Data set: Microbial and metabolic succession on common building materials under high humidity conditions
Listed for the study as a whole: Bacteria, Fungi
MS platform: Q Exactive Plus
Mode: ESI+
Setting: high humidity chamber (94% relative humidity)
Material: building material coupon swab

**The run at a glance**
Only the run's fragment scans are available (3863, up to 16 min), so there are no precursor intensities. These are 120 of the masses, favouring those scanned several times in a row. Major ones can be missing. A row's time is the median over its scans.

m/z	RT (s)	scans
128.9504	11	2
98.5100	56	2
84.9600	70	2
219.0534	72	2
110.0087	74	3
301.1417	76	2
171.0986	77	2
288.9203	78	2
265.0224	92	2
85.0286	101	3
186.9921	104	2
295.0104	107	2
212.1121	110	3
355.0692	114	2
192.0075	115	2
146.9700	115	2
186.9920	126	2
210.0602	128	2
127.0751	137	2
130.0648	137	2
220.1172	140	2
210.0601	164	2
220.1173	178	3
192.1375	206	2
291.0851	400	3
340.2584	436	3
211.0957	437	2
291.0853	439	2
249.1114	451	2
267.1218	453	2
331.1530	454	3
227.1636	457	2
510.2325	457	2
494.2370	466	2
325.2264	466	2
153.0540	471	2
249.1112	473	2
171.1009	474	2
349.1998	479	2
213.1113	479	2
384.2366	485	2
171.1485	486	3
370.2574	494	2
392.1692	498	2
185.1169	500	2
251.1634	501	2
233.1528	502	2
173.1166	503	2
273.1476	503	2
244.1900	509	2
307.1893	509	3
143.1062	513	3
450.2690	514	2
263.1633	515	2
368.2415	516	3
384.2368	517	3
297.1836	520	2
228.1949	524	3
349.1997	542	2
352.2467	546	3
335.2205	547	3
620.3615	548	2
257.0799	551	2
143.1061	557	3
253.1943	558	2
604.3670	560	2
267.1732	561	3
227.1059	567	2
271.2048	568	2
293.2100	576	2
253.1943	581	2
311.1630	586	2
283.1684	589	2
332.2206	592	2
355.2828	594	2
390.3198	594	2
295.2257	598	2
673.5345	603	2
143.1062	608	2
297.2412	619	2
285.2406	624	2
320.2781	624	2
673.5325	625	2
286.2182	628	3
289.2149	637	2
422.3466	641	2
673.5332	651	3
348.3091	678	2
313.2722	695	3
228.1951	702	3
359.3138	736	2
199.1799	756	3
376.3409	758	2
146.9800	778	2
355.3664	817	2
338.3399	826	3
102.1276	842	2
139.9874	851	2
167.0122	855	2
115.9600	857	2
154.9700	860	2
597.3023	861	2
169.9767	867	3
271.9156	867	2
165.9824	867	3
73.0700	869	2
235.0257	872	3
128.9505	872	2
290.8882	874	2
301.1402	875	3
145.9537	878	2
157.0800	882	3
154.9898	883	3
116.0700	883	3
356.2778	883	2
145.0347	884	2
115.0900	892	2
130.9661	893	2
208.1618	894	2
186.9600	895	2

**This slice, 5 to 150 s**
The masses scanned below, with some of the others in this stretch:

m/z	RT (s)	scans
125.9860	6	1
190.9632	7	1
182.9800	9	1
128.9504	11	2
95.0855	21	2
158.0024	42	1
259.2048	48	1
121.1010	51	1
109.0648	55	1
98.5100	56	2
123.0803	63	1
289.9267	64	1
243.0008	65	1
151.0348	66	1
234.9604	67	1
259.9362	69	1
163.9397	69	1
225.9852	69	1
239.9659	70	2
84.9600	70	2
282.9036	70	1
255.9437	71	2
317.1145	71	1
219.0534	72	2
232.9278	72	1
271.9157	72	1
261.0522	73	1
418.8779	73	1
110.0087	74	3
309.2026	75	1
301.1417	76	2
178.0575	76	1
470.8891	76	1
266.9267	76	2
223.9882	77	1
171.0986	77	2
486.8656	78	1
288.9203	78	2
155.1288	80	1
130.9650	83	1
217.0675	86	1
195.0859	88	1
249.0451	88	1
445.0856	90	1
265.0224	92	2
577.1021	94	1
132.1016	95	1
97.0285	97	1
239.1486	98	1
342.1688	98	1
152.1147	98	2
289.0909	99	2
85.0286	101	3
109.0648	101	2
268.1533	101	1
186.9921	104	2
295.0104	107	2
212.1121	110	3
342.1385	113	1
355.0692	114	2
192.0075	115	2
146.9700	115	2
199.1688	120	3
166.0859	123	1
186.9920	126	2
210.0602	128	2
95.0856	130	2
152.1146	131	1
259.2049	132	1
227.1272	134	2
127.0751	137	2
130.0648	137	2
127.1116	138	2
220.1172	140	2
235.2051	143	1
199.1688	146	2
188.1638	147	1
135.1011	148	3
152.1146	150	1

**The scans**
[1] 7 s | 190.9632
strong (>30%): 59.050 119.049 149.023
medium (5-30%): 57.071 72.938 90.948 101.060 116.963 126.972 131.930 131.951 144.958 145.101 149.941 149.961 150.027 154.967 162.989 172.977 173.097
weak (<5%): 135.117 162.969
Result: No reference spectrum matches. No confident formula. Mass differences fit CH2O2 to 144.958, C2H2O3 to 116.963.

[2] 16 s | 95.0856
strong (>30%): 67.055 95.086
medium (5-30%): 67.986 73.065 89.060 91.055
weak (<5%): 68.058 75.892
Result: The ion is C7H11+. A better scan would help confirm this. (p = 0.98).
Assigned peaks:
  95.086 = C7H11+ precursor
  67.055 = C5H7+ loss of C2H4
Possible structures for C7H12O [M+H-H2O]+ (probability):
  0.12 2E,4Z-Heptadien-1-ol, CCC=CC=CCO
  0.88 other

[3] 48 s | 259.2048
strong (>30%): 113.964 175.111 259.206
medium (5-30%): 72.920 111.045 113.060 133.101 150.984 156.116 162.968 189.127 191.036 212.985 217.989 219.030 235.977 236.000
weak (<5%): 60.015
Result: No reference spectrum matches. No confident formula. Low-mass fragments fit 133.101 C10H13+.

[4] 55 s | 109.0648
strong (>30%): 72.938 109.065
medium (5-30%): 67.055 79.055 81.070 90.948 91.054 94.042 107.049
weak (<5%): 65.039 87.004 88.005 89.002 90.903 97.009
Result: C7H9O+; most likely C7H8O as [M+H]+. No structure assigned. (p = 0.79).
Assigned peaks:
  109.065 = C7H9O+ precursor
  94.042 = C6H6O+•
  91.054 = C7H7+ loss of H2O
  81.070 = C6H9+ loss of CO
  79.055 = C6H7+ loss of CH2O
  67.055 = C5H7+ loss of C2H2O

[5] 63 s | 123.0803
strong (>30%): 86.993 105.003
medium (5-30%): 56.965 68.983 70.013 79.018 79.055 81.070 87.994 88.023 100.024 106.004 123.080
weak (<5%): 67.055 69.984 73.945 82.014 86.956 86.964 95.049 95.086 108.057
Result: C8H11O+; most likely C8H10O as [M+H]+. No structure assigned. Much of the strong signal is not assigned to this ion.

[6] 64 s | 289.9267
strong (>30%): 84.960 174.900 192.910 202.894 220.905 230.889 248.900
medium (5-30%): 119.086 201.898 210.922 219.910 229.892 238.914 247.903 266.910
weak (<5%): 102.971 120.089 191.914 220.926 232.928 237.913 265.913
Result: Likely inorganic or metal-containing ion. (p = 0.80)

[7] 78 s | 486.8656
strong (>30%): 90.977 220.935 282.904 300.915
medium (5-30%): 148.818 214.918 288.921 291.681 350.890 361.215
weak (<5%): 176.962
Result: Likely inorganic or metal-containing ion. (p = 0.80)

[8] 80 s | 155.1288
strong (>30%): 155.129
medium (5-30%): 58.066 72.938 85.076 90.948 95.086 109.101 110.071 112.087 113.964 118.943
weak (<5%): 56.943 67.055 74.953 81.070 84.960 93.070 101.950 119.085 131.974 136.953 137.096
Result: Ion formula probably C7H15N4+. Much of the strong signal is not assigned to this ion.

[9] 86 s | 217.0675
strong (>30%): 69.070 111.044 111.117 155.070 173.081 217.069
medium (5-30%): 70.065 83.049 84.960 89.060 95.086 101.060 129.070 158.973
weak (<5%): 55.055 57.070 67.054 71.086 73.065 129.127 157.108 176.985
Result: C7H14NaO6+; most likely C7H14O6 as [M+Na]+. No structure assigned.

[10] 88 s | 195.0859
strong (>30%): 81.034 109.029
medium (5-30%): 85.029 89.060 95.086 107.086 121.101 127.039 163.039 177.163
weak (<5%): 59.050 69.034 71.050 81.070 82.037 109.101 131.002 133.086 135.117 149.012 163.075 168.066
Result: Comes out with scan 9, and together they fit one molecule, C7H14O6, as [M+Na]+ there and [M+H]+ here. Formula C7H14O6, ion [M+H]+. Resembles Quebrachitol (COC1C(O)C(O)C(O)C(O)C1O) but not peak for peak; possibly an isomer.
Assigned peaks:
  127.039 = C6H7O3+
  109.029 = C6H5O2+
  85.029 = C4H5O2+
  81.034 = C5H5O+
  71.050 = C4H7O+ loss of C3H8O5
  69.034 = C4H5O+

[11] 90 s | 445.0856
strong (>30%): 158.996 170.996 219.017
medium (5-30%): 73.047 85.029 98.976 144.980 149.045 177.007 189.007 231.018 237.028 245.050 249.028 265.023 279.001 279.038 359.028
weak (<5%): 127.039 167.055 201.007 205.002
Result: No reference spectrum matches. Tentative formulas, best first: C16H23NaO11P+, score 0.17. Mass differences fit C6H12O6 to 265.023. Low-mass fragments fit 85.029 C4H5O2+.

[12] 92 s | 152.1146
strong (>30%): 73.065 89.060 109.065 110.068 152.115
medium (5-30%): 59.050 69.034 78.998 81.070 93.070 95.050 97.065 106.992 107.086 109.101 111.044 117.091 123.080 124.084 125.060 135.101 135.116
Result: The ion is C10H15O+. The selected precursor is its M+1 isotope peak.

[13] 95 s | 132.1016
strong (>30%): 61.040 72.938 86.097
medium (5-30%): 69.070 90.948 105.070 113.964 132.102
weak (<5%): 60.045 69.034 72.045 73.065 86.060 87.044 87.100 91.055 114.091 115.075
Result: C6H14NO2+; most likely C6H13NO2 as [M+H]+. No structure assigned. (p = 0.98). Class: Carboxylic acids and derivatives.
Assigned peaks:
  132.102 = C6H14NO2+ precursor
  86.097 = C5H12N+ loss of CH2O2
  86.060 = C4H8NO+ loss of C2H6O
  69.070 = C5H9+ loss of CH5NO2
  69.034 = C4H5O+
Possible structures for C6H13NO2 [M+H]+ (probability):
  0.25 Leucine, CC(C)CC(N)C(=O)O
  0.11 Isoleucine, CCC(C)C(N)C(=O)O
  0.03 Norleucine, CCCCC(N)C(=O)O
  0.61 other

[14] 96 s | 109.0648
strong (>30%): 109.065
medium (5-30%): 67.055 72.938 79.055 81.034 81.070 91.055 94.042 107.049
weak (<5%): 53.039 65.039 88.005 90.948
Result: The ion is C7H9O+. (p = 1.00).
Assigned peaks:
  109.065 = C7H9O+ precursor
  94.042 = C6H6O+•
  91.055 = C7H7+ loss of H2O
  81.070 = C6H9+ loss of CO
  81.034 = C5H5O+ loss of C2H4
  79.055 = C6H7+ loss of CH2O
  67.055 = C5H7+ loss of C2H2O
  65.039 = C5H5+ loss of C2H4O
  53.039 = C4H5+ loss of C3H4O

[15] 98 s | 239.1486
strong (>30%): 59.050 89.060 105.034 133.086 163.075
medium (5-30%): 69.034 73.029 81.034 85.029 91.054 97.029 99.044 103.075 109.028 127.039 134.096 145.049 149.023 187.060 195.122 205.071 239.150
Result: C10H23O6+; most likely C10H22O6 as [M+H]+. No structure assigned. (p = 0.95).
Assigned peaks:
  239.150 = C10H23O6+ precursor
  195.122 = C8H19O5+ loss of C2H4O
  133.086 = C6H13O3+ loss of C4H10O3
  127.039 = C6H7O3+
  109.028 = C6H5O2+
  105.034 = C7H5O+
  103.075 = C5H11O2+ loss of C5H12O4
  99.044 = C5H7O2+
  97.029 = C5H5O2+
  91.054 = C7H7+
  89.060 = C4H9O2+ loss of C6H14O4
  85.029 = C4H5O2+
  81.034 = C5H5O+
  73.029 = C3H5O2+
  69.034 = C4H5O+
  59.050 = C3H7O+ loss of C7H16O5
Possible structures for C10H22O6 [M+H]+ (probability):
  0.20 pentaethylene glycol, OCCOCCOCCOCCOCCO
  0.80 other

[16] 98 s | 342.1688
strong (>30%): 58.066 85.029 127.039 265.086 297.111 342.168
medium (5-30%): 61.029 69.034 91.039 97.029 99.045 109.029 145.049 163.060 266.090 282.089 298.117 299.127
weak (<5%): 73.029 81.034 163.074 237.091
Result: Level 4: C20H24NO4+.
Assigned peaks:
  342.168 = C20H24NO4+ precursor
  299.127 = C18H19O4+ loss of C2H5N
  297.111 = C18H17O4+ loss of C2H7N
  265.086 = C17H13O3+
  145.049 = C6H9O4+ loss of C14H15N
  127.039 = C6H7O3+
  109.029 = C6H5O2+
  99.045 = C5H7O2+
  97.029 = C5H5O2+
  91.039 = C3H7O3+
  85.029 = C4H5O2+
  69.034 = C4H5O+
  61.029 = C2H5O2+
  58.066 = C3H8N+

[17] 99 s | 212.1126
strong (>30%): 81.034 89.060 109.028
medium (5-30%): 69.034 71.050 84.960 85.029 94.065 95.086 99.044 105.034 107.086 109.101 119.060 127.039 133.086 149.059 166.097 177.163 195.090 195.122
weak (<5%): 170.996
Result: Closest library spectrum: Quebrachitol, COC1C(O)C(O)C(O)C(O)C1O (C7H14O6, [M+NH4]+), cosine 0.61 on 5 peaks; too weak to name it. Tentative formulas, best first: C7H18NO6+, score 0.70; C8H14N5O2+, score 0.30. Top candidate: [M+NH4]+ of C7H14O6. If C7H18NO6+: peaks explained: 133.086 C6H13O3+, 127.039 C6H7O3+, 109.028 C6H5O2+, 105.034 C7H5O+, 99.044 C5H7O2+, 89.060 C4H9O2+, 85.029 C4H5O2+, 81.034 C5H5O+, 71.050 C4H7O+, 69.034 C4H5O+.

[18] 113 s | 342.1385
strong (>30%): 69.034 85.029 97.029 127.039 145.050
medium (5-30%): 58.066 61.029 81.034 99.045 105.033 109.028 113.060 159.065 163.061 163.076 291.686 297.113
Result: C12H24NO10+; most likely C12H20O10 as [M+NH4]+. No structure assigned. (p = 0.95).
Assigned peaks:
  163.076 = C10H11O2+
  163.061 = C6H11O5+ loss of C6H13NO5
  159.065 = C7H11O4+ loss of C5H13NO6
  145.050 = C6H9O4+ loss of C6H15NO6
  127.039 = C6H7O3+
  113.060 = C6H9O2+
  109.028 = C6H5O2+
  105.033 = C7H5O+
  99.045 = C5H7O2+
  97.029 = C5H5O2+
  85.029 = C4H5O2+
  81.034 = C5H5O+
  69.034 = C4H5O+
  61.029 = C2H5O2+
Possible structures for C12H20O10 [M+NH4]+ (probability):
  0.11 bis-fructose 2',1:2,1'-dianhydride, OCC1OC2(COC3(CO2)OC(CO)C(O)C3O)C(O)C1O
  0.10 OCC1OC(O)C(O)C(O)C1OC1OC2COC(C2O)C1O
  0.10 OCC1OC2OCC3(OCC(O)C(O)C3O)OC2C(O)C1O
  0.10 OCC1OC2OC3C(OC(CO)C(O)C3O)OC2C(O)C1O
  0.09 OCC1OC2OCC3(OC(CO)C(O)C3O)OC2C(O)C1O
  0.50 other

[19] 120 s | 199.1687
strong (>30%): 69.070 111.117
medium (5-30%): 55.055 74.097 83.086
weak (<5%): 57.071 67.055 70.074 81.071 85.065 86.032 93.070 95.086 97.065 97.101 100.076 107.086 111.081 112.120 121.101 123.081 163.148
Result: The ion is C12H23O2+. (p = 1.00).
Assigned peaks:
  111.117 = C8H15+ loss of C4H8O2
  83.086 = C6H11+ loss of C6H12O2
  69.070 = C5H9+ loss of C7H14O2
  55.055 = C4H7+ loss of C8H16O2

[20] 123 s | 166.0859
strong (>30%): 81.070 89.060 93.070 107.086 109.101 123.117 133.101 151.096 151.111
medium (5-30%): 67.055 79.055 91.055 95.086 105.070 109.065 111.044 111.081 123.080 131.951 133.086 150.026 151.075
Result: The ion is C9H12NO2+. (p = 0.99).
Assigned peaks:
  123.080 = C8H11O+ loss of HNCO
  111.081 = C7H11O+ loss of C2HNO
  111.044 = C6H7O2+ loss of C3H5N
  109.065 = C7H9O+ loss of C2H3NO
  107.086 = C8H11+ loss of CHNO2
  105.070 = C8H9+ loss of CH3NO2
  95.086 = C7H11+ loss of C2HNO2
  93.070 = C7H9+ loss of C2H3NO2
  91.055 = C7H7+ loss of C2H5NO2
  81.070 = C6H9+ loss of C3H3NO2
  79.055 = C6H7+ loss of C3H5NO2
  67.055 = C5H7+ loss of C4H5NO2

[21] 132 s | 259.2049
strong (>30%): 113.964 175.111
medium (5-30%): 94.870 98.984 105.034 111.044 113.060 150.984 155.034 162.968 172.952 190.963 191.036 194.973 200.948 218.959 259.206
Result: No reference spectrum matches. No confident formula.

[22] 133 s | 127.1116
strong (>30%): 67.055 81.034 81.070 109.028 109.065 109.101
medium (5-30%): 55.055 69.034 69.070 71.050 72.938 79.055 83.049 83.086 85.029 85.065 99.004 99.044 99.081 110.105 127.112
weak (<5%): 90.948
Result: The ion is C8H15O+. (p = 1.00).
Assigned peaks:
  127.112 = C8H15O+ precursor
  109.101 = C8H13+ loss of H2O
  99.081 = C6H11O+ loss of C2H4
  85.065 = C5H9O+ loss of C3H6
  83.086 = C6H11+ loss of C2H4O
  83.049 = C5H7O+ loss of C3H8
  81.070 = C6H9+ loss of C2H6O
  79.055 = C6H7+
  71.050 = C4H7O+ loss of C4H8
  69.070 = C5H9+ loss of C3H6O
  69.034 = C4H5O+ loss of C4H10
  67.055 = C5H7+ loss of C3H8O
  55.055 = C4H7+ loss of C4H8O

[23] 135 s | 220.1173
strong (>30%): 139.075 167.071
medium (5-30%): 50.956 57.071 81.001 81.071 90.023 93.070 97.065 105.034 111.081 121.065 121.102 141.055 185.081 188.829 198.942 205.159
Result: C9H18NO5+; most likely C9H14O5 as [M+NH4]+. No structure assigned. (p = 0.94).
Assigned peaks:
  185.081 = C9H13O4+ loss of H2O + NH3
  167.071 = C9H11O3+ loss of 2 H2O + NH3
  141.055 = C7H9O3+
  139.075 = C8H11O2+
  121.065 = C8H9O+
  111.081 = C7H11O+ loss of C2H7NO4
  105.034 = C7H5O+
  97.065 = C6H9O+ loss of C3H9NO4
  93.070 = C7H9+
  81.071 = C6H9+ loss of C3H9NO5
  57.071 = C4H9+ loss of C5H9NO5
Possible structures for C9H14O5 [M+NH4]+ (probability):
  0.06 5-oxononanedioic acid, O=C(O)CCCC(=O)CCCC(=O)O
  0.05 4-oxononanedioic acid, O=C(O)CCCCC(=O)CCC(=O)O
  0.89 other

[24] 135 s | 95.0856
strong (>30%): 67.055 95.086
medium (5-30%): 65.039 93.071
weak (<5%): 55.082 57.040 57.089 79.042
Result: The ion is C7H11+. (p = 0.90).
Assigned peaks:
  95.086 = C7H11+ precursor
  67.055 = C5H7+ loss of C2H4
  65.039 = C5H5+ loss of C2H6

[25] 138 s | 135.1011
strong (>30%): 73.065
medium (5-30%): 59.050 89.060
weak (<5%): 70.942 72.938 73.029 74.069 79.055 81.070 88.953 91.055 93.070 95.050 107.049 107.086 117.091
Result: The ion is C6H15O3+. (p = 1.00).
Assigned peaks:
  89.060 = C4H9O2+ loss of C2H6O
  73.065 = C4H9O+ loss of C2H6O2
  59.050 = C3H7O+ loss of C3H8O2

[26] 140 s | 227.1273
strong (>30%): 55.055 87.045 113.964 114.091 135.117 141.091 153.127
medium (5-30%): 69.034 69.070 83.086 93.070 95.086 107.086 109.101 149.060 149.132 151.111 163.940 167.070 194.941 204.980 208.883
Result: C12H19O4+; most likely C12H18O4 as [M+H]+. No structure assigned. (p = 0.92).
Assigned peaks:
  167.070 = C9H11O3+ loss of C3H8O
  153.127 = C10H17O+ loss of C2H2O3
  151.111 = C10H15O+ loss of C2H4O3
  149.132 = C11H17+ loss of CH2O4
  149.060 = C9H9O2+
  141.091 = C8H13O2+ loss of C4H6O2
  135.117 = C10H15+ loss of C2H4O4
  109.101 = C8H13+ loss of C4H6O4
  107.086 = C8H11+ loss of C4H8O4
  95.086 = C7H11+ loss of C5H8O4
  93.070 = C7H9+ loss of C5H10O4
  87.045 = C4H7O2+ loss of C8H12O2
  83.086 = C6H11+ loss of C6H8O4
  69.070 = C5H9+ loss of C7H10O4
  69.034 = C4H5O+ loss of C8H14O3
  55.055 = C4H7+ loss of C8H12O4

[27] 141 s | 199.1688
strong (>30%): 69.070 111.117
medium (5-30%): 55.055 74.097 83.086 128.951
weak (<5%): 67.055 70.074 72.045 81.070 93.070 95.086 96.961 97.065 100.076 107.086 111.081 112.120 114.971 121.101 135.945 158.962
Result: C12H23O2+; most likely C12H22O2 as [M+H]+. No structure assigned. (p = 0.90).
Assigned peaks:
  111.117 = C8H15+ loss of C4H8O2
  95.086 = C7H11+ loss of C5H12O2
  83.086 = C6H11+ loss of C6H12O2
  69.070 = C5H9+ loss of C7H14O2
  55.055 = C4H7+ loss of C8H16O2

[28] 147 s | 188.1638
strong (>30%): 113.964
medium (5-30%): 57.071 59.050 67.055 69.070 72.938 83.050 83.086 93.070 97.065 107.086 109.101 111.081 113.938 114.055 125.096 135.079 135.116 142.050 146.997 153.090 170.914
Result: Ion formula probably C10H22NO2+. Much of the strong signal is not assigned to this ion.

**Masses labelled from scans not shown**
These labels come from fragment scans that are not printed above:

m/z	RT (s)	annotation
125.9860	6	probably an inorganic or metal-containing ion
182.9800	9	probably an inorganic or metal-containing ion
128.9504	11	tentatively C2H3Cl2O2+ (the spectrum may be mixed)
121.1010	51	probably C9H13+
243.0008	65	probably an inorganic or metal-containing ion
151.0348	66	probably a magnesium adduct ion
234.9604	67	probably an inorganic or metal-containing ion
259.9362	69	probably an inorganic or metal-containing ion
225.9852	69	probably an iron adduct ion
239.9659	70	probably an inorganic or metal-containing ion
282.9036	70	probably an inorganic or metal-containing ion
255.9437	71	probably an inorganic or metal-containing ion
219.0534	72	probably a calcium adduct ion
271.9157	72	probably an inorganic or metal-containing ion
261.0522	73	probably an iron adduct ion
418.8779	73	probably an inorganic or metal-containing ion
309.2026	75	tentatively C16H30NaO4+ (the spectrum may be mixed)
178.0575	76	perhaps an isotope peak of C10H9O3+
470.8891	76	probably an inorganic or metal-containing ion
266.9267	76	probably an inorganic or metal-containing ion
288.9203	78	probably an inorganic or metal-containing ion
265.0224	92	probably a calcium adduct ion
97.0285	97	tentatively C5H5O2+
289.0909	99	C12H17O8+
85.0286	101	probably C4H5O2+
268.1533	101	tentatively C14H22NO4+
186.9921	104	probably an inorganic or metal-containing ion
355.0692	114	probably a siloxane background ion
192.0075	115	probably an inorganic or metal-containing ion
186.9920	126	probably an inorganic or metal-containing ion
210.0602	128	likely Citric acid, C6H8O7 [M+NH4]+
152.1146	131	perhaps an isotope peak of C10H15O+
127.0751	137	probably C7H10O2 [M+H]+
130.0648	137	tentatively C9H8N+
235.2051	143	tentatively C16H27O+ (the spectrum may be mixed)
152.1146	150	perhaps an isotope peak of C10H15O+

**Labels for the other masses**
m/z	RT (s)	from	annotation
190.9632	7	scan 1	unknown
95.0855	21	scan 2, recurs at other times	probably C7H11+ (perhaps background, or a peak's tail)
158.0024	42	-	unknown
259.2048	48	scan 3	unknown
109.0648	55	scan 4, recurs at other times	probably C7H8O [M+H]+ (perhaps background, or a peak's tail)
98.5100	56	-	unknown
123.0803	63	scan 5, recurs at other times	probably C8H10O [M+H]+ (the spectrum may be mixed) (perhaps background, or a peak's tail)
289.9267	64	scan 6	probably an inorganic or metal-containing ion
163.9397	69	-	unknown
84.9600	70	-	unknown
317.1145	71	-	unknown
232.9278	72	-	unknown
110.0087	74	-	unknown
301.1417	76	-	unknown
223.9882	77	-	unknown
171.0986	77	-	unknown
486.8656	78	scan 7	probably an inorganic or metal-containing ion
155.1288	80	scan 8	tentatively C7H15N4+ (the spectrum may be mixed)
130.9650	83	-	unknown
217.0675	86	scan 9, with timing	probably [M+Na]+ of the molecule that gives 195.0859 (tentatively Quebrachitol or an isomer)
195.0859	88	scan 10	tentatively Quebrachitol or an isomer, C7H14O6 [M+H]+
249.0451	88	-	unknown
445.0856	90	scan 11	unknown
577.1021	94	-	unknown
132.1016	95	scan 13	probably C6H13NO2 [M+H]+
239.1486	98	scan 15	probably C10H22O6 [M+H]+
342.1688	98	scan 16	C20H24NO4+
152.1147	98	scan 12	perhaps an isotope peak of C10H15O+
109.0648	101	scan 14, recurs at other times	C7H9O+ (perhaps background, or a peak's tail)
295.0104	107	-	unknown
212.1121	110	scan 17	unknown
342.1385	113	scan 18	probably C12H20O10 [M+NH4]+
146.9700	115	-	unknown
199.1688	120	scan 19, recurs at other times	C12H23O2+ (perhaps background, or a peak's tail)
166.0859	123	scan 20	C9H12NO2+
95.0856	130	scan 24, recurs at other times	C7H11+ (perhaps background, or a peak's tail)
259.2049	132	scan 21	unknown
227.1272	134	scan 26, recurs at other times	probably C12H18O4 [M+H]+ (perhaps background, or a peak's tail)
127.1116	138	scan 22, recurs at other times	C8H15O+ (perhaps background, or a peak's tail)
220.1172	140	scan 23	probably C9H14O5 [M+NH4]+
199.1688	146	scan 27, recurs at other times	probably C12H22O2 [M+H]+ (perhaps background, or a peak's tail)
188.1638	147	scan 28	tentatively C10H22NO2+ (the spectrum may be mixed)
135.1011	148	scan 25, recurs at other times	C6H15O3+ (perhaps background, or a peak's tail)

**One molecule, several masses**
- At 88 s, 2 masses probably come from one molecule, tentatively Quebrachitol or an isomer (C7H14O6): 195.0859 [M+H]+ and 217.0675 [M+Na]+.